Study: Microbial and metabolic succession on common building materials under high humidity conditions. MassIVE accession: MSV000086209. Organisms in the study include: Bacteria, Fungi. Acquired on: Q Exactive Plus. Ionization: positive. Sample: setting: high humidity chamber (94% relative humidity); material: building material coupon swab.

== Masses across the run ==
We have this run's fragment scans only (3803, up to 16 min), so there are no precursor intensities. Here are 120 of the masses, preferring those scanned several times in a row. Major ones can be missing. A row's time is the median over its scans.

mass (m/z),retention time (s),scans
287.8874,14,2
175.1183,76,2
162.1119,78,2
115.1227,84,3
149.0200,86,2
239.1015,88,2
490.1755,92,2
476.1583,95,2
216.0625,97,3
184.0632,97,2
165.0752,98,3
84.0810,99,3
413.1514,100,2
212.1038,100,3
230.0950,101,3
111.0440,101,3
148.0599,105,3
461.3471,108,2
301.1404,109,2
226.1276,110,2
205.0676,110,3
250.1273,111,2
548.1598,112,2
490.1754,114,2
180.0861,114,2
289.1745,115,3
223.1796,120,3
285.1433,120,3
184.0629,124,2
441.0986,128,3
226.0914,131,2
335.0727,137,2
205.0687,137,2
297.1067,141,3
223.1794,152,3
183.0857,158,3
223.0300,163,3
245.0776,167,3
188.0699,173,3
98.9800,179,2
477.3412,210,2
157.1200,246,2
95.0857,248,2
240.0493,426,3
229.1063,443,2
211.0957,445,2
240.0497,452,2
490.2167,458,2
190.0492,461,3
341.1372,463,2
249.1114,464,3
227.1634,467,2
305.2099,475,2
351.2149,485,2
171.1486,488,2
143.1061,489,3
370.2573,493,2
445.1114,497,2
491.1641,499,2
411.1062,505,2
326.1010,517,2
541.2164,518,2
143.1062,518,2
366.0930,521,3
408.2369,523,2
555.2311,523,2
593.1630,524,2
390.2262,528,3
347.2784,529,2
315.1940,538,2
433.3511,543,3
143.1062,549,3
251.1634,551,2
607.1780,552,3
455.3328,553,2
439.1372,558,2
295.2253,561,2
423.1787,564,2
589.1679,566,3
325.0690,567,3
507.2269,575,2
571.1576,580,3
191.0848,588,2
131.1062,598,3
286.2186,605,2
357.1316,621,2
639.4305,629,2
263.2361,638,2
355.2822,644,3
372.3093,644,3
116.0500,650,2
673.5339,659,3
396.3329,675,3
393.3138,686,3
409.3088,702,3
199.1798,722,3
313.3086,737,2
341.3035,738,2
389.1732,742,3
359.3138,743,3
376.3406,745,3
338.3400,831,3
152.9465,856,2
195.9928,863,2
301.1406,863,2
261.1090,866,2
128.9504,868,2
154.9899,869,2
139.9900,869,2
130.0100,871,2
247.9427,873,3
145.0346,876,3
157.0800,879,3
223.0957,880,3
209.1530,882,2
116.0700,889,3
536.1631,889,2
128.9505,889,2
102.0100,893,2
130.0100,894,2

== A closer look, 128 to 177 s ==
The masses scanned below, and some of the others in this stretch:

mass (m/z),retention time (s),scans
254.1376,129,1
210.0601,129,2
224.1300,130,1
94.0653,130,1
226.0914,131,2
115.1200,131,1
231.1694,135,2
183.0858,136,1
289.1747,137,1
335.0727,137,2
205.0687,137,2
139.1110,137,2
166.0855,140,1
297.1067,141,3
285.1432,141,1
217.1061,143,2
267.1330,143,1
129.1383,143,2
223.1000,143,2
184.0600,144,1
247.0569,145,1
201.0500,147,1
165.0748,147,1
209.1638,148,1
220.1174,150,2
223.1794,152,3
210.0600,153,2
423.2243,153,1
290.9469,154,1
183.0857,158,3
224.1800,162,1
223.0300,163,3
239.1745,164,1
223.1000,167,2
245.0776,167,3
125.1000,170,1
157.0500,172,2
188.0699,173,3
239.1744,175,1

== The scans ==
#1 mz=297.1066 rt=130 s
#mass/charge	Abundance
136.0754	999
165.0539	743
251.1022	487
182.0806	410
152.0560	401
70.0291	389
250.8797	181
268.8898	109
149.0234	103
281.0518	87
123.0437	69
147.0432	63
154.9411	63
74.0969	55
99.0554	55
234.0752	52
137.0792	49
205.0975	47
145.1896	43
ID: [M+H]+ of C13H16N2O6; best candidate, uncertain: NC(CC(=O)NC(Cc1ccc(O)cc1)C(=O)O)C(=O)O. Estimated probability 0.59.
Possible structures for C13H16N2O6 [M+H]+ (probability):
- 0.59 NC(CC(=O)NC(Cc1ccc(O)cc1)C(=O)O)C(=O)O
- 0.09 Aspartyltyrosine, NC(CC(=O)O)C(=O)NC(Cc1ccc(O)cc1)C(=O)O
- 0.32 other
Annotated peaks:
- 70.0291 C3H4NO+
- 74.0969 C4H12N+
- 99.0554 C4H7N2O+
- 123.0437 C7H7O2+
- 136.0754 C8H10NO+
- 147.0432 C9H7O2+
- 149.0234 C8H5O3+
- 152.0560 C4H10NO5+
- 165.0539 C9H9O3+
- 182.0806 C9H12NO3+
- 205.0975 C11H13N2O2+ loss of C2H4O4
- 234.0752 C12H12NO4+ loss of CH5NO2
- 251.1022 C12H15N2O4+ loss of CH2O2

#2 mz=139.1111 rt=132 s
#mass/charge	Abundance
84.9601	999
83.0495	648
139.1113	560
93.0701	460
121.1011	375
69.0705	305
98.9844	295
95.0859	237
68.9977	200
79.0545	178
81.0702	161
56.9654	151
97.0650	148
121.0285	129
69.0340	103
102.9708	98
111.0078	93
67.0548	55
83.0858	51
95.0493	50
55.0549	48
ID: The ion is C9H15O+. Estimated probability 1.00.
Possible structures for C9H14O [M+H]+ (probability):
- 0.14 Trans,cis-2,6-Nonadienal, CCC=CCCC=CC=O
- 0.05 7-methyloct-6-en-1-yn-3-ol, C#CC(O)CCC=C(C)C
- 0.05 CC(C)C1C=CC(=O)CC1
- 0.76 other
Annotated peaks:
- 55.0549 C4H7+ loss of C5H8O
- 67.0548 C5H7+ loss of C4H8O
- 69.0340 C4H5O+ loss of C5H10
- 69.0705 C5H9+ loss of C4H6O
- 79.0545 C6H7+ loss of C3H8O
- 81.0702 C6H9+ loss of C3H6O
- 83.0495 C5H7O+ loss of C4H8
- 83.0858 C6H11+ loss of C3H4O
- 93.0701 C7H9+ loss of C2H6O
- 95.0493 C6H7O+ loss of C3H8
- 95.0859 C7H11+ loss of C2H4O
- 97.0650 C6H9O+ loss of C3H6
- 121.1011 C9H13+ loss of H2O
- 139.1113 precursor

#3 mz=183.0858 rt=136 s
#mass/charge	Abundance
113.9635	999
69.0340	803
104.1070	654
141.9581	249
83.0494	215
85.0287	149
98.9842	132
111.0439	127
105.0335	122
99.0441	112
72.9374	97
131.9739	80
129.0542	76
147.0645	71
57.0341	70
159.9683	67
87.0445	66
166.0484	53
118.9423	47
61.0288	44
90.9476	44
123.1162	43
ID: The ion is C6H15O6+. Some main peaks are unassigned, so the spectrum may be mixed.

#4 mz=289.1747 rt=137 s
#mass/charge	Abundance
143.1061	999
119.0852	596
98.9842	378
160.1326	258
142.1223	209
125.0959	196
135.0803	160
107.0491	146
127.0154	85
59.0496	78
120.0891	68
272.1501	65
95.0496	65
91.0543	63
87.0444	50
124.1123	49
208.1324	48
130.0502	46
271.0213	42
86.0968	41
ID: Ion formula probably C13H25N2O5+. Estimated probability 0.59.
Annotated peaks:
- 59.0496 C3H7O+
- 86.0968 C5H12N+
- 87.0444 C4H7O2+
- 91.0543 C7H7+
- 95.0496 C6H7O+
- 107.0491 C7H7O+
- 119.0852 C9H11+
- 124.1123 C8H14N+
- 125.0959 C8H13O+
- 130.0502 C5H8NO3+
- 135.0803 C9H11O+
- 142.1223 C8H16NO+
- 143.1061 C8H15O2+
- 160.1326 C8H18NO2+
- 208.1324 C12H18NO2+
- 272.1501 C13H22NO5+ loss of NH3

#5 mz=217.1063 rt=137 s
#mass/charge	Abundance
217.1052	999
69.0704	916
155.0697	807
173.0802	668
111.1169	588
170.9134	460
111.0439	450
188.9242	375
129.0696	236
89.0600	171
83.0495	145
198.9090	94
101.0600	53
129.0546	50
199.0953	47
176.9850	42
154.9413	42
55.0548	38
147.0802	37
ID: Ranked ion formulas (unconfirmed): C10H17O5+, score 0.86; C9H14N4NaO+, score 0.10. Top candidate: [M+H]+ of C10H16O5. Assuming C10H17O5+: assigned product ions: 199.0953 C10H15O4+, 173.0802 C8H13O4+, 155.0697 C8H11O3+, 129.0546 C6H9O3+, 111.1169 C8H15+, 111.0439 C6H7O2+, 101.0600 C5H9O2+, 89.0600 C4H9O2+, 83.0495 C5H7O+, 69.0704 C5H9+, 55.0548 C4H7+. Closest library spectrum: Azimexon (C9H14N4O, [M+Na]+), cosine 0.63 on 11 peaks; too weak to name it.

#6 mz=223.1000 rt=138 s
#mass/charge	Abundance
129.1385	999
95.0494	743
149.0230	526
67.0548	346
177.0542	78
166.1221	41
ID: Small ions: 67.0548 C5H7+. No confident formula. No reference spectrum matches.

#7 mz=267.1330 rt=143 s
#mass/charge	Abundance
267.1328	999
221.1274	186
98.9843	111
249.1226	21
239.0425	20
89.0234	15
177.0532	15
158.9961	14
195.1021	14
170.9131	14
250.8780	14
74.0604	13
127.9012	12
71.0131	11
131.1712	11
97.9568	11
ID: Ion C13H19N2O4+, likely [M+H]+ of C13H18N2O4; structure open. Estimated probability 0.82.
Possible structures for C13H18N2O4 [M+H]+ (probability):
- 0.11 COc1cc(OC)nc(C2CCCCC2C(=O)O)n1
- 0.89 other
Annotated peaks:
- 71.0131 C3H3O2+
- 74.0604 C3H8NO+
- 89.0234 C3H5O3+
- 195.1021 C11H15O3+ loss of C2H4N2O
- 221.1274 C12H17N2O2+ loss of CH2O2
- 249.1226 C13H17N2O3+ loss of H2O
- 267.1328 precursor

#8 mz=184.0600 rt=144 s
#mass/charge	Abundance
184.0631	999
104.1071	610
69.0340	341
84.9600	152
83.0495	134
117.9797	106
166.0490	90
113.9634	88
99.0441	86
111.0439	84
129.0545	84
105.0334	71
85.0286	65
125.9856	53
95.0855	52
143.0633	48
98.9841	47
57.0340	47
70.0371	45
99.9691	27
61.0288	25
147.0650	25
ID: Mass differences fit H2O to 166.0490. Small ions: 99.0441 C5H7O2+, 85.0286 C4H5O2+, 83.0495 C5H7O+, 69.0340 C4H5O+, 57.0340 C3H5O+. No confident formula. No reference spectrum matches.

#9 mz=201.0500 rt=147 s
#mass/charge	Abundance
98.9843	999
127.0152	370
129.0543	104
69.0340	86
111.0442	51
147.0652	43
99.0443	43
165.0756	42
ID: Ion C5H14O6P+, likely [M+H]+ of C5H13O6P; structure open. Estimated probability 0.93.
Possible structures for C5H13O6P [M+H]+ (probability):
- 0.28 1,3-dihydroxypropan-2-yl ethyl hydrogen phosphate, CCOP(=O)(O)OC(CO)CO
- 0.21 2,3-dihydroxypropyl ethyl hydrogen phosphate, CCOP(=O)(O)OCC(O)CO
- 0.51 other
Annotated peaks:
- 69.0340 C4H5O+
- 98.9843 H4O4P+
- 99.0443 C5H7O2+
- 127.0152 C2H8O4P+ loss of C3H6O2

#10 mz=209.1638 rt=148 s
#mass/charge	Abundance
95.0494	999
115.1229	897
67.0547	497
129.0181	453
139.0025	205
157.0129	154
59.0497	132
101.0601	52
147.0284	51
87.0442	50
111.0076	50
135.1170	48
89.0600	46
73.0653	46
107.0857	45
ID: Ion C12H21N2O+, likely [M+H]+ of C12H20N2O; structure open. Estimated probability 0.96.
Possible structures for C12H20N2O [M+H]+ (probability):
- 0.14 1-(2,6-dimethylpiperazin-1-yl)hexa-2,4-dien-1-one, CC=CC=CC(=O)N1C(C)CNCC1C
- 0.11 1-[(2R,5S)-2,5-dimethylpiperazin-1-yl]hexa-2,4-dien-1-one, CC=CC=CC(=O)N1CC(C)NCC1C
- 0.04 1-(3,5-dimethylpiperazin-1-yl)hexa-2,4-dien-1-one, CC=CC=CC(=O)N1CC(C)NC(C)C1
- 0.71 other
Annotated peaks:
- 59.0497 C3H7O+
- 67.0547 C5H7+
- 73.0653 C4H9O+
- 95.0494 C6H7O+
- 107.0857 C8H11+
- 115.1229 C6H15N2+ loss of C6H6O
- 135.1170 C10H15+ loss of C2H6N2O

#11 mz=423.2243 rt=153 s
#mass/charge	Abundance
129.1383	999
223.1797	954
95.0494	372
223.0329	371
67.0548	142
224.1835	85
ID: Small ions: 129.1383 C7H17N2+, 95.0494 C6H7O+, 67.0548 C5H7+. No confident formula. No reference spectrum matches.

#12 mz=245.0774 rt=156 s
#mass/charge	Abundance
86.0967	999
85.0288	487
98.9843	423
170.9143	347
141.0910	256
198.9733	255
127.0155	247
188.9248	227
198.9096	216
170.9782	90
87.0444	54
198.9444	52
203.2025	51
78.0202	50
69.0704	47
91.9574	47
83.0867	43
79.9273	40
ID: Small ions: 141.0910 C8H13O2+, 87.0444 C4H7O2+, 86.0967 C5H12N+, 85.0288 C4H5O2+. No confident formula. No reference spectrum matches.

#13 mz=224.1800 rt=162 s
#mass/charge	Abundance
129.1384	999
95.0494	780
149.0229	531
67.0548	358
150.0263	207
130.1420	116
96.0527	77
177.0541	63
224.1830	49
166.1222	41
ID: No confident formula. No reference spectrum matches.

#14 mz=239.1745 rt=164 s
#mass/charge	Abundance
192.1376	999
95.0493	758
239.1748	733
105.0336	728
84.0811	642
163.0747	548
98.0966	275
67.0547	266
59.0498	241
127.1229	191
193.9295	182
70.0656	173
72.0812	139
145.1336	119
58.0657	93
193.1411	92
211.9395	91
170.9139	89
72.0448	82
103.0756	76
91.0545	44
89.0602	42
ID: The ion is C13H23N2O2+. Estimated probability 0.99.
Annotated peaks:
- 58.0657 C3H8N+
- 59.0498 C3H7O+
- 67.0547 C5H7+
- 70.0656 C4H8N+
- 72.0448 C3H6NO+
- 72.0812 C4H10N+
- 84.0811 C5H10N+
- 91.0545 C7H7+
- 95.0493 C6H7O+
- 98.0966 C6H12N+
- 103.0756 C5H11O2+
- 105.0336 C7H5O+
- 127.1229 C7H15N2+
- 145.1336 C7H17N2O+ loss of C6H6O
- 192.1376 C12H18NO+ loss of CH5NO
- 239.1748 precursor

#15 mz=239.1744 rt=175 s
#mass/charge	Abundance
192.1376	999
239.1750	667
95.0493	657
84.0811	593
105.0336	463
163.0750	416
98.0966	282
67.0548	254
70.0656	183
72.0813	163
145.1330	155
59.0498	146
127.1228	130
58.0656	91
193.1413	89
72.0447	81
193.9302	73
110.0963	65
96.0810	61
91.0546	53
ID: The ion is C13H23N2O2+. Estimated probability 0.99.
Annotated peaks:
- 58.0656 C3H8N+
- 59.0498 C3H7O+
- 67.0548 C5H7+
- 70.0656 C4H8N+
- 72.0447 C3H6NO+
- 72.0813 C4H10N+
- 84.0811 C5H10N+
- 91.0546 C7H7+
- 95.0493 C6H7O+
- 96.0810 C6H10N+
- 98.0966 C6H12N+
- 105.0336 C7H5O+
- 110.0963 C7H12N+
- 127.1228 C7H15N2+
- 145.1330 C7H17N2O+ loss of C6H6O
- 192.1376 C12H18NO+ loss of CH5NO
- 239.1750 precursor

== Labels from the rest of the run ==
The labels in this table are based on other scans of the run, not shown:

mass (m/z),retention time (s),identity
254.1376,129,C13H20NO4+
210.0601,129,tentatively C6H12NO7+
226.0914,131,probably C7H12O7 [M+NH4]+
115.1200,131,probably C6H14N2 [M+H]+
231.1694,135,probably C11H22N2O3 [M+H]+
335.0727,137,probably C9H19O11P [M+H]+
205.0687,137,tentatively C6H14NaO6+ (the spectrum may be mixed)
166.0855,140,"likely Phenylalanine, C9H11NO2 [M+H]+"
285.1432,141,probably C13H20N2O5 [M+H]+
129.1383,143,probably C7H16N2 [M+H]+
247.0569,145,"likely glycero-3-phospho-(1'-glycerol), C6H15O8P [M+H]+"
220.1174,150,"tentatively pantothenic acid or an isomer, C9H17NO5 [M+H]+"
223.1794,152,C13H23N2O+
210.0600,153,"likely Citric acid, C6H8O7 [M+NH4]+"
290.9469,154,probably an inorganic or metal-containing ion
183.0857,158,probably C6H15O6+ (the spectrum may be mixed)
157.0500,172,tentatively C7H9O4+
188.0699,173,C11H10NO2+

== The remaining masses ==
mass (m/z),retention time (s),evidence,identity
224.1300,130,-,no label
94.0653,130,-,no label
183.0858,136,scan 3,probably C6H15O6+ (the spectrum may be mixed)
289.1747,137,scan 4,tentatively C13H25N2O5+
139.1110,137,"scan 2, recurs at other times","C9H15O+ (perhaps background, or a peak's tail)"
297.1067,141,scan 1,"tentatively NC(CC(=O)NC(Cc1ccc(O)cc1)C(=O)O)C(=O)O, C13H16N2O6 [M+H]+"
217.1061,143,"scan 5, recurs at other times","no label (perhaps background, or a peak's tail)"
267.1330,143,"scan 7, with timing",probably [M+H-H2O]+ of the molecule that gives 285.1432 (C13H20N2O5)
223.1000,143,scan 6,no label
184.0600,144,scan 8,no label
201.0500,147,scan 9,probably C5H13O6P [M+H]+
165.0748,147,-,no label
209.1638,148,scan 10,probably C12H20N2O [M+H]+
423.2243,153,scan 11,no label
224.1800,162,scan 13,no label
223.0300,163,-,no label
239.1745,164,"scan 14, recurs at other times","C13H23N2O2+ (perhaps background, or a peak's tail)"
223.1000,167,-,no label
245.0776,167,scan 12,no label
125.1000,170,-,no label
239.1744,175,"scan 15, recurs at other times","C13H23N2O2+ (perhaps background, or a peak's tail)"

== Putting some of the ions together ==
- At 141 s, 2 masses probably come from one molecule, C13H20N2O5: 285.1432 [M+H]+ and 267.1330 [M+H-H2O]+.